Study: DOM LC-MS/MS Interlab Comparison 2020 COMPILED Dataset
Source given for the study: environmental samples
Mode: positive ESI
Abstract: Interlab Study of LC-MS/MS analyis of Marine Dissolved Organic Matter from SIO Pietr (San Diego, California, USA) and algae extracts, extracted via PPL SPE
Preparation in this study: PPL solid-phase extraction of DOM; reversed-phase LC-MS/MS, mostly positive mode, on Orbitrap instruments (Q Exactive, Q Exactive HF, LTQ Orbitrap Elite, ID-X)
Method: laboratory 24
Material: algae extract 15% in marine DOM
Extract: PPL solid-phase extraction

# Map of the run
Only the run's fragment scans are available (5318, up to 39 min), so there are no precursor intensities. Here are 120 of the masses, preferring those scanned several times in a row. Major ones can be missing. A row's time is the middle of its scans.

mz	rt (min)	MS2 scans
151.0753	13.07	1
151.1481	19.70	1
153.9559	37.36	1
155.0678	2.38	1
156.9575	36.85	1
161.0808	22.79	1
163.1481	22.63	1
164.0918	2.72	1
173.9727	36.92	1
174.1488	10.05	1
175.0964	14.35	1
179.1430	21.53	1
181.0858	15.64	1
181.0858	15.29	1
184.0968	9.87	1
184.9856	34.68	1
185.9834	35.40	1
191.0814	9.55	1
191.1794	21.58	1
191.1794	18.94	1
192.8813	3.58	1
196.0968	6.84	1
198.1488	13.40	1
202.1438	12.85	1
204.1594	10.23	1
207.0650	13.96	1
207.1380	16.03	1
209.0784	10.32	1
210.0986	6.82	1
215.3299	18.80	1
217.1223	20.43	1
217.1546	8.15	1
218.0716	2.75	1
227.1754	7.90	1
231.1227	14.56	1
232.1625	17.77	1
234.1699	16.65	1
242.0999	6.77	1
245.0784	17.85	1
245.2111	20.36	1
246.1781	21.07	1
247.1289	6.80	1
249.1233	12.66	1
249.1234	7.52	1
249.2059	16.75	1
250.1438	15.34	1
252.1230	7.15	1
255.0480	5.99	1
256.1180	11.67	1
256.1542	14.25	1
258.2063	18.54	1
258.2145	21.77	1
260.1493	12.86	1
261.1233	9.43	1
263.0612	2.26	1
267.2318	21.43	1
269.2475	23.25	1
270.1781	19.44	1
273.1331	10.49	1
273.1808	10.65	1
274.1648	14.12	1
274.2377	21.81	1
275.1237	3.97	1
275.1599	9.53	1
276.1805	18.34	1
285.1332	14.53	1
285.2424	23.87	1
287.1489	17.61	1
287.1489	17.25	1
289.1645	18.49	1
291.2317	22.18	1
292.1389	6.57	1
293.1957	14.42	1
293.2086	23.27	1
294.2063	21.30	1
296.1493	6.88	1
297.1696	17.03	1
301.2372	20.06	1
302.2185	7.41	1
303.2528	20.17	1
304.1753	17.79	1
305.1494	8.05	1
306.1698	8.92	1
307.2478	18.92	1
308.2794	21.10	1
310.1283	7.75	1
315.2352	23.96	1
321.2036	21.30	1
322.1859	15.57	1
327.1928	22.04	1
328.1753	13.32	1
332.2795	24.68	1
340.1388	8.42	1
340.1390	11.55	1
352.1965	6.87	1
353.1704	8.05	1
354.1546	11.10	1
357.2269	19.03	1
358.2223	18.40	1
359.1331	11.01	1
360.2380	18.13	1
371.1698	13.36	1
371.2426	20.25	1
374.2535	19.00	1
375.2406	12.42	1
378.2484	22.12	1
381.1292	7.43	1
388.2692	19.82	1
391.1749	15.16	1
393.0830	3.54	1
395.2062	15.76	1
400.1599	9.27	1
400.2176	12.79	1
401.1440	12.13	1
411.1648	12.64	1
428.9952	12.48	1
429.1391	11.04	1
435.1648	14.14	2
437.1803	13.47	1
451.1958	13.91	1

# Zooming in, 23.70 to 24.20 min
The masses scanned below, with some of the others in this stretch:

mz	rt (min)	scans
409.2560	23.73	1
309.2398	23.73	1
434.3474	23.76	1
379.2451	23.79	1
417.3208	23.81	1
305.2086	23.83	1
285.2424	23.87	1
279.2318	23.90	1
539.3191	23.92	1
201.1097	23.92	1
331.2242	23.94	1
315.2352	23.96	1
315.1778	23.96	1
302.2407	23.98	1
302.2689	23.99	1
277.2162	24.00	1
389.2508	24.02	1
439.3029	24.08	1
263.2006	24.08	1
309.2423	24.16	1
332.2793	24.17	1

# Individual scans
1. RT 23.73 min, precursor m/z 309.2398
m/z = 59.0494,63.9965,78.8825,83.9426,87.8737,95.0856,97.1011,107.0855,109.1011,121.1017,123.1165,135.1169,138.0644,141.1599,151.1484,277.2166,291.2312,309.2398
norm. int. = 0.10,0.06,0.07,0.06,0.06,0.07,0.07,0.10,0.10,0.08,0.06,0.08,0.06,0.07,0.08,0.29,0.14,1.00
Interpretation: Small ions: 109.1011 C8H13+, 107.0855 C8H11+, 97.1011 C7H13+, 95.0856 C7H11+, 59.0494 C3H7O+.

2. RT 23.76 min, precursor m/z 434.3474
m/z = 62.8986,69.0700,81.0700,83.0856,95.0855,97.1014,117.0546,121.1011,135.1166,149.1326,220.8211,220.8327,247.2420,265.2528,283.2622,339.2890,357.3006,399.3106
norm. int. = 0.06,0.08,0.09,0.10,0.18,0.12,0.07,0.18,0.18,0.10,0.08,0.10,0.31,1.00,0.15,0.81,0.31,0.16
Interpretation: C23H48NO6+; most likely C23H44O6 as [M+NH4]+. No structure assigned. Confidence 0.97.
Peak formulas, by exact mass:
- 69.0700: C5H9+
- 81.0700: C6H9+
- 83.0856: C6H11+
- 95.0855: C7H11+
- 97.1014: C7H13+
- 117.0546: C5H9O3+
- 121.1011: C9H13+
- 135.1166: C10H15+
- 149.1326: C11H17+
- 339.2890: C21H39O3+
- 357.3006: C21H41O4+
- 399.3106: C23H43O5+

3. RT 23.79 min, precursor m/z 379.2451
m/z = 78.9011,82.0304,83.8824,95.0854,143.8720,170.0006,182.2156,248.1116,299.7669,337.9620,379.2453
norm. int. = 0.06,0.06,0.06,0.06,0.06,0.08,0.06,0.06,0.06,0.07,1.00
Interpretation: Tentative composition C20H36NaO5+. This ion alone may not settle the call.

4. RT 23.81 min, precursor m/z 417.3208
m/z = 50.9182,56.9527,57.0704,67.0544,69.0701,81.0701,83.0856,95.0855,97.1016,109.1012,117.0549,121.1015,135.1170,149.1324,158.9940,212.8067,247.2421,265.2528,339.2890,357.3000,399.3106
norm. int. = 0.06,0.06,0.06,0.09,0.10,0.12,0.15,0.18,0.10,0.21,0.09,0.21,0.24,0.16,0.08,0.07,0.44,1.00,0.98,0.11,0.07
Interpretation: Elutes with scan 2, and together they fit one molecule, C23H44O6, as [M+NH4]+ there and [M+H]+ here. That would make the ion C23H45O6+.
Peak formulas, by exact mass:
- 57.0704: C4H9+
- 67.0544: C5H7+
- 69.0701: C5H9+
- 81.0701: C6H9+
- 83.0856: C6H11+
- 95.0855: C7H11+
- 97.1016: C7H13+
- 109.1012: C8H13+
- 117.0549: C5H9O3+
- 121.1015: C9H13+
- 135.1170: C10H15+
- 149.1324: C11H17+
- 265.2528: C18H33O+
- 339.2890: C21H39O3+
- 357.3000: C21H41O4+
- 399.3106: C23H43O5+

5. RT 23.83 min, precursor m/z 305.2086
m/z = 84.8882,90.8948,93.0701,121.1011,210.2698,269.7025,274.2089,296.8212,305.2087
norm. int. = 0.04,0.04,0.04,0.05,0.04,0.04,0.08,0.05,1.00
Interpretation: Composition C17H30NaO3+; not identified further. This ion alone may not settle the call.

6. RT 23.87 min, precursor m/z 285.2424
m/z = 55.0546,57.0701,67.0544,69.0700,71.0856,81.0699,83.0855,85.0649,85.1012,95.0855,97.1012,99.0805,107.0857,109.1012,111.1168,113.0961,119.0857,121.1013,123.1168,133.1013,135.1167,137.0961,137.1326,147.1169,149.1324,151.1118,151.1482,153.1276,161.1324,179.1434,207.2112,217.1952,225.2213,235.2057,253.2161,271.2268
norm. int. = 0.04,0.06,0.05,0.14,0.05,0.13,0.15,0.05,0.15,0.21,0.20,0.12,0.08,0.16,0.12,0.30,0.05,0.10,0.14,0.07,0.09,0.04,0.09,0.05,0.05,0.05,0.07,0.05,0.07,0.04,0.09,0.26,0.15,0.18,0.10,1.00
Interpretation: Composition C17H33O3+; not identified further. Confidence 1.00.
Peak formulas, by exact mass:
- 55.0546: C4H7+
- 57.0701: C4H9+
- 67.0544: C5H7+
- 69.0700: C5H9+
- 71.0856: C5H11+
- 81.0699: C6H9+
- 83.0855: C6H11+
- 85.0649: C5H9O+
- 85.1012: C6H13+
- 95.0855: C7H11+
- 97.1012: C7H13+
- 99.0805: C6H11O+
- 107.0857: C8H11+
- 109.1012: C8H13+
- 111.1168: C8H15+
- 113.0961: C7H13O+
- 119.0857: C9H11+
- 121.1013: C9H13+
- 123.1168: C9H15+
- 133.1013: C10H13+
- 135.1167: C10H15+
- 137.1326: C10H17+
- 147.1169: C11H15+
- 149.1324: C11H17+
- 151.1118: C10H15O+
- 151.1482: C11H19+
- 153.1276: C10H17O+
- 207.2112: C15H27+
- 217.1952: C16H25+
- 225.2213: C15H29O+
- 235.2057: C16H27O+
- 253.2161: C16H29O2+
- 271.2268: C16H31O3+

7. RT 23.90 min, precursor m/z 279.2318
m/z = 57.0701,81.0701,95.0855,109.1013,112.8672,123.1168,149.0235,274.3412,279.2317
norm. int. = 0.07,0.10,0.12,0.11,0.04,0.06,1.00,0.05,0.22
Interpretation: Composition C18H31O2+; not identified further. Some main peaks are unassigned, so the spectrum may be mixed.

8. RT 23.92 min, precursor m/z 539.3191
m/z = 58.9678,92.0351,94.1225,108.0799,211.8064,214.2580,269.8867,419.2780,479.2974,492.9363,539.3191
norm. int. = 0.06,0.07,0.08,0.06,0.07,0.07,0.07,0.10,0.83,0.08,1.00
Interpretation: C27H48NaO9+; most likely C27H48O9 as [M+Na]+. No structure assigned. Confidence 0.99.
Structure candidates for C27H48O9 [M+Na]+, most likely first:
- CCCCCCCCCCC(O)C(O)CCC(OC(C)=O)C1CCC(C(COC(C)=O)OC(C)=O)O1 (0.06)
- CCCCCCCCCCCC(CCCC(CC(=O)OC(CO)COC(C)=O)OC(C)=O)OC(C)=O (0.05)
- CCCCCCCCCCCCC(CCC(CC(=O)OC(CO)COC(C)=O)OC(C)=O)OC(C)=O (in silico) (0.03)
- CCCCCCCCCCC(CCCCC(CC(=O)OC(CO)COC(C)=O)OC(C)=O)OC(C)=O (in silico) (0.03)
- not listed (0.83)
Peak formulas, by exact mass:
- 419.2780: C23H40NaO5+
- 479.2974: C25H44NaO7+
- 539.3191: C27H48NaO9+ precursor

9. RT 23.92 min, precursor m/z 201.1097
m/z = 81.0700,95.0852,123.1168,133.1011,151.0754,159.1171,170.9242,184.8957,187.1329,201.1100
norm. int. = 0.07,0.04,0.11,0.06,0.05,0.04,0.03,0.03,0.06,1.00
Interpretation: Tentative composition C8H18NaO4+. This spectrum alone may not be enough to confirm it.

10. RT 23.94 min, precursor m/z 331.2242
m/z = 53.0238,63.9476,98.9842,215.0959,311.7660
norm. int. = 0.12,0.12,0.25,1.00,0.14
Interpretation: Composition C19H32NaO3+; not identified further. This ion alone may not settle the call.

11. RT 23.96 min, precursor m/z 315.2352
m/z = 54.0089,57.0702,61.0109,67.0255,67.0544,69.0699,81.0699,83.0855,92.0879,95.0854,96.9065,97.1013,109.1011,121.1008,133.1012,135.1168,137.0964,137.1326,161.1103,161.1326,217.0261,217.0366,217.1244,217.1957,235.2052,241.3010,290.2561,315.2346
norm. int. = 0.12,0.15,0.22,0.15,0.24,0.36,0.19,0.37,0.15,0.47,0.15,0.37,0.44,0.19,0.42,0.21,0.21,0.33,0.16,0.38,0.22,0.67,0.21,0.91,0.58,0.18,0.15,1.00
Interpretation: Small ions: 137.1326 C10H17+, 109.1011 C8H13+, 97.1013 C7H13+, 95.0854 C7H11+, 83.0855 C6H11+, 81.0699 C6H9+, 69.0699 C5H9+, 67.0544 C5H7+, 57.0702 C4H9+.

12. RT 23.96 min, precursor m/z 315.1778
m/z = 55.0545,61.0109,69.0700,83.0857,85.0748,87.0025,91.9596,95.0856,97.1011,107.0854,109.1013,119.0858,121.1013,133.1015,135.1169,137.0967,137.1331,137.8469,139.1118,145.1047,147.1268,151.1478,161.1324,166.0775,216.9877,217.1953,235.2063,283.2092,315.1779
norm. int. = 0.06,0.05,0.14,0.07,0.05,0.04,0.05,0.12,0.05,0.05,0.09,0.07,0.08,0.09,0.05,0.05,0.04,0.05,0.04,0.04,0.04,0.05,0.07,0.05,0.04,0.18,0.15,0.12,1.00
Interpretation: Tentative formulas, best first: C20H27OS+, score 0.79. If C20H27OS+: fragments: 217.1953 C16H25+, 161.1324 C12H17+, 151.1478 C11H19+, 145.1047 C8H17S+, 139.1118 C9H15O+, 137.1331 C10H17+, 137.0967 C9H13O+, 135.1169 C10H15+, 133.1015 C10H13+, 121.1013 C9H13+, 119.0858 C9H11+, 109.1013 C8H13+, 107.0854 C8H11+, 97.1011 C7H13+, 95.0856 C7H11+, 83.0857 C6H11+, 69.0700 C5H9+, 61.0109 C2H5S+, 55.0545 C4H7+.

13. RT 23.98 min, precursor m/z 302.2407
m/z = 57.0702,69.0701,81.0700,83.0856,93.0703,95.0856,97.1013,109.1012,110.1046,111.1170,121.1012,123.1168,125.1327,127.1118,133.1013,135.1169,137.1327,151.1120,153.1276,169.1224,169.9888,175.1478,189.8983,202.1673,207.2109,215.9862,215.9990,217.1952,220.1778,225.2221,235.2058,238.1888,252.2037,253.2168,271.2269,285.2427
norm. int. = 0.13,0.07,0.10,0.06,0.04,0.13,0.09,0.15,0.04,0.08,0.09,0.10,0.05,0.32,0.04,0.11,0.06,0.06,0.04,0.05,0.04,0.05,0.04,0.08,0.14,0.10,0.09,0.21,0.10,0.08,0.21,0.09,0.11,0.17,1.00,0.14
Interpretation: Small ions: 97.1013 C7H13+, 95.0856 C7H11+, 83.0856 C6H11+, 81.0700 C6H9+, 69.0701 C5H9+, 57.0702 C4H9+.

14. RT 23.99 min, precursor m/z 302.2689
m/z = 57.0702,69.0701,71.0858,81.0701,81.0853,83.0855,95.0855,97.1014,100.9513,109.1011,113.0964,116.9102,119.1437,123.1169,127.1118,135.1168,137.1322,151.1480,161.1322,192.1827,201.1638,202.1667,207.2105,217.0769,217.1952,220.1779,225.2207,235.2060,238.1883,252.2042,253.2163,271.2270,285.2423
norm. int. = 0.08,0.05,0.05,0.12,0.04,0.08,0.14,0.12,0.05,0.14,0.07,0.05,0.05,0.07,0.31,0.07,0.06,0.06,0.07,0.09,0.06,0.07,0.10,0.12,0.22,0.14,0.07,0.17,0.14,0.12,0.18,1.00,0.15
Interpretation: C17H36NO3+; most likely C17H32O3 as [M+NH4]+. No structure assigned. Confidence 0.98.
Peak formulas, by exact mass:
- 57.0702: C4H9+
- 69.0701: C5H9+
- 71.0858: C5H11+
- 81.0701: C6H9+
- 83.0855: C6H11+
- 95.0855: C7H11+
- 97.1014: C7H13+
- 109.1011: C8H13+
- 113.0964: C7H13O+
- 123.1169: C9H15+
- 127.1118: C8H15O+
- 135.1168: C10H15+
- 137.1322: C10H17+
- 151.1480: C11H19+
- 161.1322: C12H17+
- 207.2105: C15H27+
- 217.1952: C16H25+
- 225.2207: C15H29O+
- 235.2060: C16H27O+
- 253.2163: C16H29O2+
- 271.2270: C16H31O3+
- 285.2423: C17H33O3+

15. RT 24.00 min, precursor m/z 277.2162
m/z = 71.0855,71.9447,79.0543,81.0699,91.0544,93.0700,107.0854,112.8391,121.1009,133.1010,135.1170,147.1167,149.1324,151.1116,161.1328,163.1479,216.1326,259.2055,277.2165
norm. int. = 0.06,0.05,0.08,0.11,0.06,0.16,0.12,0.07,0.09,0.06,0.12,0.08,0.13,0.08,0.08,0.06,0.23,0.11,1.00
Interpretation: Composition C18H29O2+; not identified further. Confidence 1.00.
Peak formulas, by exact mass:
- 71.0855: C5H11+
- 79.0543: C6H7+
- 81.0699: C6H9+
- 91.0544: C7H7+
- 93.0700: C7H9+
- 107.0854: C8H11+
- 121.1009: C9H13+
- 133.1010: C10H13+
- 135.1170: C10H15+
- 147.1167: C11H15+
- 149.1324: C11H17+
- 151.1116: C10H15O+
- 161.1328: C12H17+
- 163.1479: C12H19+
- 259.2055: C18H27O+
- 277.2165: C18H29O2+ precursor

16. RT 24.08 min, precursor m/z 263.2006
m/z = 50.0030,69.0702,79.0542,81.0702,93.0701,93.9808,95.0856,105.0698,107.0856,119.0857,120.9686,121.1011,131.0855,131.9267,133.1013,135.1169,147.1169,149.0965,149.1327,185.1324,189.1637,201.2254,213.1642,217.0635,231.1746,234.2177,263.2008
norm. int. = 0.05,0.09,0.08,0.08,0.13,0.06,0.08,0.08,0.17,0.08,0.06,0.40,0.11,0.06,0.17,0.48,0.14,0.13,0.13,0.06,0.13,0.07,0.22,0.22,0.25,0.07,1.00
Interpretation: Composition C17H27O2+; not identified further. Confidence 1.00.
Peak formulas, by exact mass:
- 69.0702: C5H9+
- 79.0542: C6H7+
- 81.0702: C6H9+
- 93.0701: C7H9+
- 95.0856: C7H11+
- 105.0698: C8H9+
- 107.0856: C8H11+
- 119.0857: C9H11+
- 121.1011: C9H13+
- 131.0855: C10H11+
- 133.1013: C10H13+
- 135.1169: C10H15+
- 147.1169: C11H15+
- 149.0965: C10H13O+
- 149.1327: C11H17+
- 185.1324: C14H17+
- 189.1637: C14H21+
- 213.1642: C16H21+
- 231.1746: C16H23O+
- 263.2008: C17H27O2+ precursor

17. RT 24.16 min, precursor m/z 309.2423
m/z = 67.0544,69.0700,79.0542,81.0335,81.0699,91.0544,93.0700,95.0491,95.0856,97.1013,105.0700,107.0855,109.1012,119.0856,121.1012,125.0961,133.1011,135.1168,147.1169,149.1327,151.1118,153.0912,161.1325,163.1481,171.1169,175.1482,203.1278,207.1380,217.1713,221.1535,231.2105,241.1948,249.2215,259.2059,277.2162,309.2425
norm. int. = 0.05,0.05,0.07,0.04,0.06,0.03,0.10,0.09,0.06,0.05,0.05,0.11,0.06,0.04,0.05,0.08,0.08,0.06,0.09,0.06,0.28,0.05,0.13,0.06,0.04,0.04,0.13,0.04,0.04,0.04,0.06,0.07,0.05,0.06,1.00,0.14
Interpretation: Probably FA 18:3;O methyl ester, C19H32O3, as [M+H]+. Confidence 0.75.
Peak formulas, by exact mass:
- 67.0544: C5H7+
- 69.0700: C5H9+
- 79.0542: C6H7+
- 81.0699: C6H9+
- 93.0700: C7H9+
- 95.0491: C6H7O+
- 95.0856: C7H11+
- 97.1013: C7H13+
- 105.0700: C8H9+
- 107.0855: C8H11+
- 109.1012: C8H13+
- 121.1012: C9H13+
- 125.0961: C8H13O+
- 133.1011: C10H13+
- 135.1168: C10H15+
- 147.1169: C11H15+
- 149.1327: C11H17+
- 151.1118: C10H15O+
- 153.0912: C9H13O2+
- 161.1325: C12H17+
- 163.1481: C12H19+
- 175.1482: C13H19+
- 231.2105: C17H27+
- 241.1948: C18H25+
- 249.2215: C17H29O+
- 259.2059: C18H27O+
- 277.2162: C18H29O2+
- 309.2425: C19H33O3+ precursor

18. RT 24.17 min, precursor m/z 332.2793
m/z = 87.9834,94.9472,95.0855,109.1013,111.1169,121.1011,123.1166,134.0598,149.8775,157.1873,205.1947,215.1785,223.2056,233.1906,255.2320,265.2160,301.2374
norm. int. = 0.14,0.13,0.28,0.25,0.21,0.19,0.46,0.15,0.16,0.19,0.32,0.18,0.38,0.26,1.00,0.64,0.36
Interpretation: C18H38NO4+; most likely C18H34O4 as [M+NH4]+. No structure assigned. Confidence 0.99.
Peak formulas, by exact mass:
- 95.0855: C7H11+
- 109.1013: C8H13+
- 111.1169: C8H15+
- 121.1011: C9H13+
- 123.1166: C9H15+
- 205.1947: C15H25+
- 223.2056: C15H27O+
- 233.1906: C16H25O+
- 255.2320: C16H31O2+
- 265.2160: C17H29O2+
- 301.2374: C17H33O4+

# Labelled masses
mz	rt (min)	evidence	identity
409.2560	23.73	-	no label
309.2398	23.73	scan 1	no label
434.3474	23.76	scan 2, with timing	probably [M+NH4]+ of the molecule that gives 417.3208 (C23H44O6)
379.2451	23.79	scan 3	tentatively C20H36NaO5+
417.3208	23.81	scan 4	probably C23H44O6 [M+H]+
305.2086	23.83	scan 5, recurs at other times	probably C17H30NaO3+ (perhaps background, or a peak's tail)
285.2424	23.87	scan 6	C17H33O3+
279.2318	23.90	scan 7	probably C18H31O2+ (the spectrum may be mixed)
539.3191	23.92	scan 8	probably C27H48O9 [M+Na]+
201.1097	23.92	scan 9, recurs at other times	tentatively C8H18NaO4+ (perhaps background, or a peak's tail)
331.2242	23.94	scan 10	probably C19H32NaO3+
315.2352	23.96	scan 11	no label
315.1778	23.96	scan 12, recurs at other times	no label (perhaps background, or a peak's tail)
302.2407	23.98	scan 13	no label
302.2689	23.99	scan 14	probably C17H32O3 [M+NH4]+
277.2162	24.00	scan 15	C18H29O2+
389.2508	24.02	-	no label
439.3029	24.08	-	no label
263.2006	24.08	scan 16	C17H27O2+
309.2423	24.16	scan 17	likely FA 18:3;O methyl ester, C19H32O3 [M+H]+
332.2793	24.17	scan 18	probably C18H34O4 [M+NH4]+

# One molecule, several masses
- At 23.81 min, 2 masses probably come from one molecule, C23H44O6: 417.3208 [M+H]+ and 434.3474 [M+NH4]+.